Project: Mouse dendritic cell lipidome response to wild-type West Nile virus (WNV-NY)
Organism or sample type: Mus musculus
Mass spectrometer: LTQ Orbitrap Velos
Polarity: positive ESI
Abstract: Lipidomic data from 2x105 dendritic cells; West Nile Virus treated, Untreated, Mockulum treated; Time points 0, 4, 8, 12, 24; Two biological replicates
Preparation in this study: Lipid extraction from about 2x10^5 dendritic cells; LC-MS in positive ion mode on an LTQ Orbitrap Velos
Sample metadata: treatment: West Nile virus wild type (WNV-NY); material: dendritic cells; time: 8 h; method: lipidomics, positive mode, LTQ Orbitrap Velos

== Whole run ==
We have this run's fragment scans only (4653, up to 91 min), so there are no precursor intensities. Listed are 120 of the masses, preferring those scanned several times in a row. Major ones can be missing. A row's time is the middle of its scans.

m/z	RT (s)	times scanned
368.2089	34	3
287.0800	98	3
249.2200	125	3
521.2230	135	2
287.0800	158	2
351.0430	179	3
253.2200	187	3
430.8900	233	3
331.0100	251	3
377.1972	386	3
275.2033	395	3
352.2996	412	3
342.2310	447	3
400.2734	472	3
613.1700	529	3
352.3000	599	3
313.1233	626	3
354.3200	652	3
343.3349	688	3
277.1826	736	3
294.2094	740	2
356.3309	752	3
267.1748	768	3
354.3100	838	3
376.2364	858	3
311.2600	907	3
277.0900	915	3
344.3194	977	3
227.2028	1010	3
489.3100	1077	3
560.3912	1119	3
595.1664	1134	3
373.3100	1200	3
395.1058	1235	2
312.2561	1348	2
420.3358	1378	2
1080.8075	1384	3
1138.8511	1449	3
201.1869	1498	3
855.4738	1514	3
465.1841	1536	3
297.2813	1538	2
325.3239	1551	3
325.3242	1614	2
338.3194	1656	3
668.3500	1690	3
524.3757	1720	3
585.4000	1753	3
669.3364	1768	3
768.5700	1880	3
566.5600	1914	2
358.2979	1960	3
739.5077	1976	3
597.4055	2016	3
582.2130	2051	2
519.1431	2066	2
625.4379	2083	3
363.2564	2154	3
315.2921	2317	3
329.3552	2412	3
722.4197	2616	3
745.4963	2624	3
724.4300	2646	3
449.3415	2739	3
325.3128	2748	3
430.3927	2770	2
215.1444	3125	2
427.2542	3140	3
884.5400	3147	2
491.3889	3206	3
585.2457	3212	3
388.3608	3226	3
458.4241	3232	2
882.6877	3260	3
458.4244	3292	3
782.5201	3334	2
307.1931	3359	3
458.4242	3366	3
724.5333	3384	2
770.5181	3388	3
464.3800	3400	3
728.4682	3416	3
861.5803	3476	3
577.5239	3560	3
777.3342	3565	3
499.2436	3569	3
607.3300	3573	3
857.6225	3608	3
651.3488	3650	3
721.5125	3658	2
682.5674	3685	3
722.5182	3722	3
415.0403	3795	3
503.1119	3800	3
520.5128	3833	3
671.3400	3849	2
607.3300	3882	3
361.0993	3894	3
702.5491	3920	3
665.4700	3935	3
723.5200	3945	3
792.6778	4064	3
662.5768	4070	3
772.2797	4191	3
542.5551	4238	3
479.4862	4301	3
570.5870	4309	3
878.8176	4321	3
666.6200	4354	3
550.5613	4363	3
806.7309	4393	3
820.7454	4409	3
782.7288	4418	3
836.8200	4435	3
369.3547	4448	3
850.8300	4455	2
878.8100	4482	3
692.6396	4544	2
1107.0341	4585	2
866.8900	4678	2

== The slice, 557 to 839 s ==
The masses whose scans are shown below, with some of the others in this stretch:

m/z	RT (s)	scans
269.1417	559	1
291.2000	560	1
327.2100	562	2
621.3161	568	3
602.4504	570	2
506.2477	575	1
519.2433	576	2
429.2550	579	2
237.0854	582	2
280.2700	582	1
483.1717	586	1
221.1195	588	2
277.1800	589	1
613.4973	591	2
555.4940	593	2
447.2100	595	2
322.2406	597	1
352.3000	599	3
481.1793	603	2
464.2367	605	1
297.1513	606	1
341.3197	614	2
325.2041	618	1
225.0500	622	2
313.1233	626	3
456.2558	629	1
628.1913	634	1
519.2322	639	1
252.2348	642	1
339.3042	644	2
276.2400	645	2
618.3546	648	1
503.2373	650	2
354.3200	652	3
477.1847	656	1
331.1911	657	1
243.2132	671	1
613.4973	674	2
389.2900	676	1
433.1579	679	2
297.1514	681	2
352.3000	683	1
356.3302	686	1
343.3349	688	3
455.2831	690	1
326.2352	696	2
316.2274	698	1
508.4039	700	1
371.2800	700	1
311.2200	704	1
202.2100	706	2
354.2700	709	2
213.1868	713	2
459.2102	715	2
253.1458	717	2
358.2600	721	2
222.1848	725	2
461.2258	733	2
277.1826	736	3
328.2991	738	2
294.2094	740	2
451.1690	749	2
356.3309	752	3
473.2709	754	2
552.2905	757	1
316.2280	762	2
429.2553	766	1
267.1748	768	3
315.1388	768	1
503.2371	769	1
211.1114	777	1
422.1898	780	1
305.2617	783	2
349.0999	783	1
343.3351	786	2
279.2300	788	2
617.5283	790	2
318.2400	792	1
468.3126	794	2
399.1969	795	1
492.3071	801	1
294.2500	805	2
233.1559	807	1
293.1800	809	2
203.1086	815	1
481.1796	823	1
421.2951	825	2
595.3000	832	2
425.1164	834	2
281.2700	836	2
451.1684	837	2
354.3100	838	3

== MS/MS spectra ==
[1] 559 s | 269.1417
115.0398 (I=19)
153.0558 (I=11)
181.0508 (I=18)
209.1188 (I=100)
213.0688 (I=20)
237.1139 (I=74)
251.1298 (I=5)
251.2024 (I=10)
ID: Tentative formulas, best first: C14H21O5+ 0.62. Under C14H21O5+: assigned ions: 251.1298 C14H19O4+, 237.1139 C13H17O4+, 209.1188 C12H17O3+, 181.0508 C9H9O4+, 153.0558 C8H9O3+, 115.0398 C5H7O3+. Precursor loses CH4O to 237.1139, C2H4O2 to 209.1188.

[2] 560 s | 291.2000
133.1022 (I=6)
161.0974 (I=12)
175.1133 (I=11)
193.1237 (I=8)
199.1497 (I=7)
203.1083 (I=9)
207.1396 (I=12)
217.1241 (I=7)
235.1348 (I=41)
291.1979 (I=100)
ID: Unknown.

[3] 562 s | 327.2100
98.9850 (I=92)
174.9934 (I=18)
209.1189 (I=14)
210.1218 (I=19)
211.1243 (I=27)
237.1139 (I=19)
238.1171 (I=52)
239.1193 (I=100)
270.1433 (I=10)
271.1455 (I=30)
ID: Best ion formula, uncertain: C20H27N2O2+. A better scan would help confirm this.

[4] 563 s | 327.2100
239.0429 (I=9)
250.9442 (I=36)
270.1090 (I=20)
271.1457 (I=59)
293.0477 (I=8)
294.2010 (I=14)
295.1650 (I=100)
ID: Best ion formula, uncertain: C20H27N2O2+. A better scan would help confirm this. Some main peaks are unassigned, so the spectrum may be mixed.

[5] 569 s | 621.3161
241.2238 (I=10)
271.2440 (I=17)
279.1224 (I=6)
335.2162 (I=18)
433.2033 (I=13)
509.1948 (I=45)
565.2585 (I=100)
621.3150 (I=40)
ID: Ion formula C33H51O7P2+; adduct and structure open. A better scan would help confirm this.

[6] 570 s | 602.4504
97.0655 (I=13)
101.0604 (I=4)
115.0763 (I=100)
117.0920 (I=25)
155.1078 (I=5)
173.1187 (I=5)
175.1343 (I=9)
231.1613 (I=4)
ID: C29H64NO11+; most likely C29H60O11 as [M+NH4]+. No structure assigned.
Fragment ions:
  97.0655 = C6H9O+
  101.0604 = C5H9O2+
  115.0763 = C6H11O2+
  117.0920 = C6H13O2+
  155.1078 = C9H15O2+
  173.1187 = C9H17O3+
  175.1343 = C9H19O3+
  231.1613 = C12H23O4+
Possible structures for C29H60O11 [M+NH4]+ (probability):
  6% CC(O)COC(C)COC(C)COC(C)COC(C)COC(C)COC(C)COC(C)COC(C)COCCO (in silico)
  5% CC(CO)OCC(C)OCC(C)OCC(C)OCC(C)OCC(C)OCC(C)OCC(C)OCC(C)OCCO (in silico)
  4% CCOCC(O)COC(C)COC(C)COC(C)COC(C)COC(C)COC(C)COC(C)COC(C)CO
  3% CC(O)COC(C)COC(C)COC(C)COC(C)COC(C)COC(C)COC(C)COC(C)COC(C)O (in silico)
  82% other

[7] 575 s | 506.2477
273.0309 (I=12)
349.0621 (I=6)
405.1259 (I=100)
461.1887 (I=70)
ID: Precursor loses C2H7N to 461.1887.

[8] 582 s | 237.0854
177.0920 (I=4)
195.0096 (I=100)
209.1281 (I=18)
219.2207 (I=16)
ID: Likely calcium adduct ion: CaC8H21O3S+. A better scan would help confirm this.

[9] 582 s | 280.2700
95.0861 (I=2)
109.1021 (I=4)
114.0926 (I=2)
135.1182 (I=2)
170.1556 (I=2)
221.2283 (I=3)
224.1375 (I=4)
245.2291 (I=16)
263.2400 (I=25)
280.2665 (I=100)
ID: Not annotated.

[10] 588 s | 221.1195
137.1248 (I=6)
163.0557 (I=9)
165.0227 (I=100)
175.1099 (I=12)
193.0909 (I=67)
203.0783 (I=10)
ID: Ion formula C13H17O3+; adduct and structure open. A better scan would help confirm this. Some main peaks are unassigned, so the spectrum may be mixed.

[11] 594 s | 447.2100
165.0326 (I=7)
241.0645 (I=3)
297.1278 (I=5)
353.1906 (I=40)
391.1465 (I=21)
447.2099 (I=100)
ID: Tentative formulas, best first: C21H37O6P2+ 0.37. Precursor loses C4H8 to 391.1465.

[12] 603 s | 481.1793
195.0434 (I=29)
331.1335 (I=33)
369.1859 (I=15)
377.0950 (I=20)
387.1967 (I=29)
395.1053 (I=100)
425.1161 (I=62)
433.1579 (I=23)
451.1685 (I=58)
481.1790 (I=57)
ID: Tentative formulas, best first: C20H35O9P2+ 0.29. Precursor loses CH2O to 451.1685, C4H8 to 425.1161.

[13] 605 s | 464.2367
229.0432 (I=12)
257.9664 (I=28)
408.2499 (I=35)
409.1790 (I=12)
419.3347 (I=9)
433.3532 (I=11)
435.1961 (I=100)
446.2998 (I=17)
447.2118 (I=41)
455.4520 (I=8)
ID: Best ion formula, uncertain: C30H30N3O2+.
Fragment ions:
  435.1961 = C28H25N3O2+•
  447.2118 = C30H27N2O2+ (loss of NH3)

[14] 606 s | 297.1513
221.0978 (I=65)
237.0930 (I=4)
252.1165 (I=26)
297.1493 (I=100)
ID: Best ion formula, uncertain: C19H21O3+.
Fragment ions:
  221.0978 = C16H13O+ (loss of C3H8O2)
  237.0930 = C16H13O2+ (loss of C3H8O)
  252.1165 = C17H16O2+•
  297.1493 = C19H21O3+ precursor

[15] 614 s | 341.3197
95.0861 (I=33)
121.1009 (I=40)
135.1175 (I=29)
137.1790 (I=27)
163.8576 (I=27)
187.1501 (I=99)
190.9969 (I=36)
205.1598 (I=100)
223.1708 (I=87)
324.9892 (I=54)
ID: Low-mass fragments fit 135.1175 C10H15+, 95.0861 C7H11+.

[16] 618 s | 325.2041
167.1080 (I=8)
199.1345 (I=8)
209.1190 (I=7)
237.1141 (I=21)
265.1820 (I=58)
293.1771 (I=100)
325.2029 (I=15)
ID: C18H29O5+; most likely C18H28O5 as [M+H]+. No structure assigned.
Fragment ions:
  167.1080 = C10H15O2+ (loss of C8H14O3)
  199.1345 = C11H19O3+ (loss of C7H10O2)
  209.1190 = C12H17O3+ (loss of C6H12O2)
  237.1141 = C13H17O4+ (loss of C5H12O)
  265.1820 = C16H25O3+ (loss of C2H4O2)
  293.1771 = C17H25O4+ (loss of CH4O)
  325.2029 = C18H29O5+ precursor

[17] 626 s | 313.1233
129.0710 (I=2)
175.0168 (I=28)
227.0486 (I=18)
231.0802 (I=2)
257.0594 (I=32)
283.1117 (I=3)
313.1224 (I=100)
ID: Tentative formulas, best first: C15H22O5P+ 0.24; C16H22ClO4+ 0.08. Precursor loses C4H8 to 257.0594. Low-mass fragments fit 129.0710 C10H9+.

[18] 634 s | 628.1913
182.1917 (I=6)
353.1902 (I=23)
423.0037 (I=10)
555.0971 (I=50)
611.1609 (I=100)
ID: Not annotated.

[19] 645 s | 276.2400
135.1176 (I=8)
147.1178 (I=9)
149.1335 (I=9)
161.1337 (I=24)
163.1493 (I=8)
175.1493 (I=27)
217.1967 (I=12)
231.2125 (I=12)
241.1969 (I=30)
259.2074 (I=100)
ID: Not annotated.

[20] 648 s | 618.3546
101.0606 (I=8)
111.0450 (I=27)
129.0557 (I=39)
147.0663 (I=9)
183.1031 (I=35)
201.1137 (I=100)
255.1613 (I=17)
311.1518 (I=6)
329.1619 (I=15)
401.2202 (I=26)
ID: Likely (AA-BD)3 cyclic, O=C1CCCCC(=O)OCCCCOC(=O)CCCCC(=O)OCCCCOC(=O)CCCCC(=O)OCCCCO1 (C30H48O12, [M+NH4]+). Likely class: Carboxylic acids and derivatives.
Fragment ions:
  101.0606 = C5H9O2+
  111.0450 = C6H7O2+
  129.0557 = C6H9O3+
  147.0663 = C6H11O4+
  183.1031 = C10H15O3+
  201.1137 = C10H17O4+
  255.1613 = C14H23O4+
  311.1518 = C16H23O6+
  329.1619 = C16H25O7+
  401.2202 = C20H33O8+
Possible structures for C30H48O12 [M+NH4]+ (probability):
  82% (AA-BD)3 cyclic, O=C1CCCCC(=O)OCCCCOC(=O)CCCCC(=O)OCCCCOC(=O)CCCCC(=O)OCCCCO1
  18% other

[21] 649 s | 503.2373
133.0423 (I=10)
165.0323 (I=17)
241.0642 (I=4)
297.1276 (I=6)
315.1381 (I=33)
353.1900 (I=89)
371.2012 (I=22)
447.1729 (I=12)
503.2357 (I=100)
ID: Tentative formulas, best first: C24H41O7P2+ 0.50. Precursor loses C4H8 to 447.1729.

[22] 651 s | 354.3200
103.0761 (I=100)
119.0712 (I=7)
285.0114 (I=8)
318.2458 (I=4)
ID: Low-mass fragments fit 119.0712 C5H11O3+, 103.0761 C5H11O2+.

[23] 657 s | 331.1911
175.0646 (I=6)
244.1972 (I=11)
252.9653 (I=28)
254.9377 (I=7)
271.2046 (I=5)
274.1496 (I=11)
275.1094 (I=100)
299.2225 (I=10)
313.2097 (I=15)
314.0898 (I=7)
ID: Best ion formula, uncertain: C18H28NaO4+. Another ion of the same compound would help confirm this. Some main peaks are unassigned, so the spectrum may be mixed.

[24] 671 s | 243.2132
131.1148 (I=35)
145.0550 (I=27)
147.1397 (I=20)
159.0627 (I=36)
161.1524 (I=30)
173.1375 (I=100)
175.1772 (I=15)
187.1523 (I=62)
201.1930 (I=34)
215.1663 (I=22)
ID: No annotation.

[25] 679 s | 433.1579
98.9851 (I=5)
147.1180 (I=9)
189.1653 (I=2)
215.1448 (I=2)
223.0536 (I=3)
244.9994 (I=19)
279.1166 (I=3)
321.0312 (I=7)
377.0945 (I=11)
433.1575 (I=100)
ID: Tentative formulas, best first: C19H31O7P2+ 0.40; C24H27NaO4P+ 0.13. Precursor loses C4H8 to 377.0945. Low-mass fragments fit 147.1180 C11H15+.

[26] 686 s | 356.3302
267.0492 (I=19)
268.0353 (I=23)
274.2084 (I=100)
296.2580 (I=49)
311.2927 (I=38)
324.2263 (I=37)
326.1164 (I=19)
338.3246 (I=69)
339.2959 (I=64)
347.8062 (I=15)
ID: No confident match or formula.

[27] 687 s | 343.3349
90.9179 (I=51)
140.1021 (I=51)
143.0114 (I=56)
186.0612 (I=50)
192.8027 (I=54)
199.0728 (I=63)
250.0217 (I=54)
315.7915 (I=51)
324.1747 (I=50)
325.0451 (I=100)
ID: Best ion formula, uncertain: C20H43N2O2+.

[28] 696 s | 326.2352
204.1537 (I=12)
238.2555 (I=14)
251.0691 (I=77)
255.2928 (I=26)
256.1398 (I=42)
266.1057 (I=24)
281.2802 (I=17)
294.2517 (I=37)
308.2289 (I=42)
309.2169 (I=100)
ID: Best ion formula, uncertain: C18H32NO4+. Some main peaks are unassigned, so the spectrum may be mixed.

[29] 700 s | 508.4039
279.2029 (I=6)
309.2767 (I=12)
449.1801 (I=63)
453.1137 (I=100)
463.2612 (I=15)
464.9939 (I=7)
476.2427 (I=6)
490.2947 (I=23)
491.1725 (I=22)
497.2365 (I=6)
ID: Best ion formula, uncertain: C30H54NO5+. Some main peaks are unassigned, so the spectrum may be mixed.

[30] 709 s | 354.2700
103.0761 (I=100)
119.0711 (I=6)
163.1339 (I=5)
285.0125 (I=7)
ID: Low-mass fragments fit 163.1339 C8H19O3+, 119.0711 C5H11O3+, 103.0761 C5H11O2+.

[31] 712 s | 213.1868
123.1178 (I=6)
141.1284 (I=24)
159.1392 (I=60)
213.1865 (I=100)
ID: Ion formula C13H25O2+; adduct and structure open. Likely class: Fatty Acyls.
Fragment ions:
  123.1178 = C9H15+ (loss of C4H10O2)
  141.1284 = C9H17O+ (loss of C4H8O)
  159.1392 = C9H19O2+ (loss of C4H6)
  213.1865 = C13H25O2+ precursor

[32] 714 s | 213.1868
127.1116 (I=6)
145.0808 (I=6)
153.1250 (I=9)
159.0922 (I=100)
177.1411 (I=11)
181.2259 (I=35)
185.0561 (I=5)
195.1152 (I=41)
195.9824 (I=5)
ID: Ion formula C13H25O2+; adduct and structure open. A better scan would help confirm this. Some main peaks are unassigned, so the spectrum may be mixed.

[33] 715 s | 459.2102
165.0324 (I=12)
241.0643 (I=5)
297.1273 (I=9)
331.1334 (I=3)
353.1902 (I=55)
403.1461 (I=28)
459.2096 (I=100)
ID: Tentative formulas, best first: C22H37O6P2+ 0.36. Precursor loses C4H8 to 403.1461.

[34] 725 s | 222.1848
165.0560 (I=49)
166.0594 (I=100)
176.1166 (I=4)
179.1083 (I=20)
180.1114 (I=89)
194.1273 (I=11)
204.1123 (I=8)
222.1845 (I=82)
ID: Best ion formula, uncertain: C12H25NNaO+. Another ion of the same compound would help confirm this.

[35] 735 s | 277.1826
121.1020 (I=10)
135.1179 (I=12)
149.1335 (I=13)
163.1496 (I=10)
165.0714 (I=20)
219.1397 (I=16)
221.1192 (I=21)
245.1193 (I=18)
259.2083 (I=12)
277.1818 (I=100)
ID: Ion formula C17H25O3+; adduct and structure open.
Fragment ions:
  121.1020 = C9H13+ (loss of C8H12O3)
  135.1179 = C10H15+ (loss of C7H10O3)
  149.1335 = C11H17+ (loss of C6H8O3)
  163.1496 = C12H19+ (loss of C5H6O3)
  219.1397 = C14H19O2+ (loss of C3H6O)
  221.1192 = C13H17O3+ (loss of C4H8)
  277.1818 = C17H25O3+ precursor

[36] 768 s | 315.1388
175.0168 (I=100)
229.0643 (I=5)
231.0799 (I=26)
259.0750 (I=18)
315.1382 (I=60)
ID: Tentative formulas, best first: C15H24O5P+ 0.36. Precursor loses C4H8 to 259.0750.

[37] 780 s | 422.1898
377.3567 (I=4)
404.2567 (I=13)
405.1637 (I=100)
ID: Best ion formula, uncertain: C27H24N3O2+.
Fragment ions:
  405.1637 = C27H21N2O2+ (loss of NH3)

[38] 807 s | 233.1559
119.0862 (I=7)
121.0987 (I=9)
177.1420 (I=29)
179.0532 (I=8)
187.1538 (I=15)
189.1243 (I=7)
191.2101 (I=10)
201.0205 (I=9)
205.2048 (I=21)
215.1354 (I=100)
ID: Low-mass fragments fit 119.0862 C9H11+.

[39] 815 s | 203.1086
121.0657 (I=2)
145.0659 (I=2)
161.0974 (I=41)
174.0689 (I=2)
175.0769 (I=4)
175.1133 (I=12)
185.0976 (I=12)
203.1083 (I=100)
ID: Ion formula C13H15O2+; adduct and structure open.
Fragment ions:
  121.0657 = C8H9O+ (loss of C5H6O)
  145.0659 = C10H9O+ (loss of C3H6O)
  161.0974 = C11H13O+ (loss of C2H2O)
  175.0769 = C11H11O2+ (loss of C2H4)
  175.1133 = C12H15O+ (loss of CO)
  185.0976 = C13H13O+ (loss of H2O)
  203.1083 = C13H15O2+ precursor

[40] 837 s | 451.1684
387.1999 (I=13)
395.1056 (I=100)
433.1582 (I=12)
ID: Tentative formulas, best first: C20H27N4O6S+ 0.24; C24H29NaO5P+ 0.09. Precursor loses H2O to 433.1582, C4H8 to 395.1056.

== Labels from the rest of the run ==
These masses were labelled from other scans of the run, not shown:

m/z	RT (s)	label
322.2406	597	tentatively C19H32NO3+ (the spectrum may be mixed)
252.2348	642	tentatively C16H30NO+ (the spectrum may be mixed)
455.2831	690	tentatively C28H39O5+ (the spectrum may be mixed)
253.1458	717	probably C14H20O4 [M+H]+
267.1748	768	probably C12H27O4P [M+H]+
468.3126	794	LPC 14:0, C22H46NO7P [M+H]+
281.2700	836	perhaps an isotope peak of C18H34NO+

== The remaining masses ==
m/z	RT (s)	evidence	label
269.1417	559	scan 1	no label
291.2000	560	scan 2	no label
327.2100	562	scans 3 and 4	tentatively C20H27N2O2+
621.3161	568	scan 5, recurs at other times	probably C33H51O7P2+ (perhaps background, or a peak's tail)
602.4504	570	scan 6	probably C29H60O11 [M+NH4]+
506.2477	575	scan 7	no label
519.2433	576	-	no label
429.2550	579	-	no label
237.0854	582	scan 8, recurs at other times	probably a calcium adduct ion (perhaps background, or a peak's tail)
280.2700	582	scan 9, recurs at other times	no label (perhaps background, or a peak's tail)
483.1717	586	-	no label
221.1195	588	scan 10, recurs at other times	probably C13H17O3+ (the spectrum may be mixed) (perhaps background, or a peak's tail)
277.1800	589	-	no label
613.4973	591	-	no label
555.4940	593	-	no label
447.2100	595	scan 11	no label
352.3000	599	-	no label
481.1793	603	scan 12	no label
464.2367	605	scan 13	tentatively C30H30N3O2+
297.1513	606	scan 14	tentatively C19H21O3+
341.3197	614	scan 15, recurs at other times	no label (perhaps background, or a peak's tail)
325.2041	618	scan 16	probably C18H28O5 [M+H]+
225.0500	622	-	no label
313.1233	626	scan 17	no label
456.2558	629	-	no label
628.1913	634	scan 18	no label
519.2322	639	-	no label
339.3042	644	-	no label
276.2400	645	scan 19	no label
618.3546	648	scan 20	likely (AA-BD)3 cyclic, C30H48O12 [M+NH4]+, usually a lab contaminant
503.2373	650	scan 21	no label
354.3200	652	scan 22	no label
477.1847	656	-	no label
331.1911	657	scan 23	tentatively C18H28NaO4+ (the spectrum may be mixed)
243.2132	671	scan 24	no label
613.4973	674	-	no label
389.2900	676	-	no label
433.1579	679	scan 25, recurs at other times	no label (perhaps background, or a peak's tail)
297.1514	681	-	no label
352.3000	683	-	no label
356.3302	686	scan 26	no label
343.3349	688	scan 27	tentatively C20H43N2O2+
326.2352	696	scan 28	tentatively C18H32NO4+ (the spectrum may be mixed)
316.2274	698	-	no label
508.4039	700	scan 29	tentatively C30H54NO5+ (the spectrum may be mixed)
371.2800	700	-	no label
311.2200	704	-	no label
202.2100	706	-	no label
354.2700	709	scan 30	no label
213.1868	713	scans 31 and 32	C13H25O2+
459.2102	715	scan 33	no label
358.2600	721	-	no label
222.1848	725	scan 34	tentatively C12H25NNaO+
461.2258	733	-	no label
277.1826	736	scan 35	C17H25O3+
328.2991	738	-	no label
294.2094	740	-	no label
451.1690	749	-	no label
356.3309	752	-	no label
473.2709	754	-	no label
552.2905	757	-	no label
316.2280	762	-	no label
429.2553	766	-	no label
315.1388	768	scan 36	no label
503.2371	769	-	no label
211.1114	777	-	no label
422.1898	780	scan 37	tentatively C27H24N3O2+
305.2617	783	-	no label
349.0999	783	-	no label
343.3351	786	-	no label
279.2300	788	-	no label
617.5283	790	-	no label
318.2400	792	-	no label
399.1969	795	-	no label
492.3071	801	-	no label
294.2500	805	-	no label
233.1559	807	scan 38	no label
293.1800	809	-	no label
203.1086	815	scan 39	C13H15O2+
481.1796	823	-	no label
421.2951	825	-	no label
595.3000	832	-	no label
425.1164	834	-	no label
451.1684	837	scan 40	no label
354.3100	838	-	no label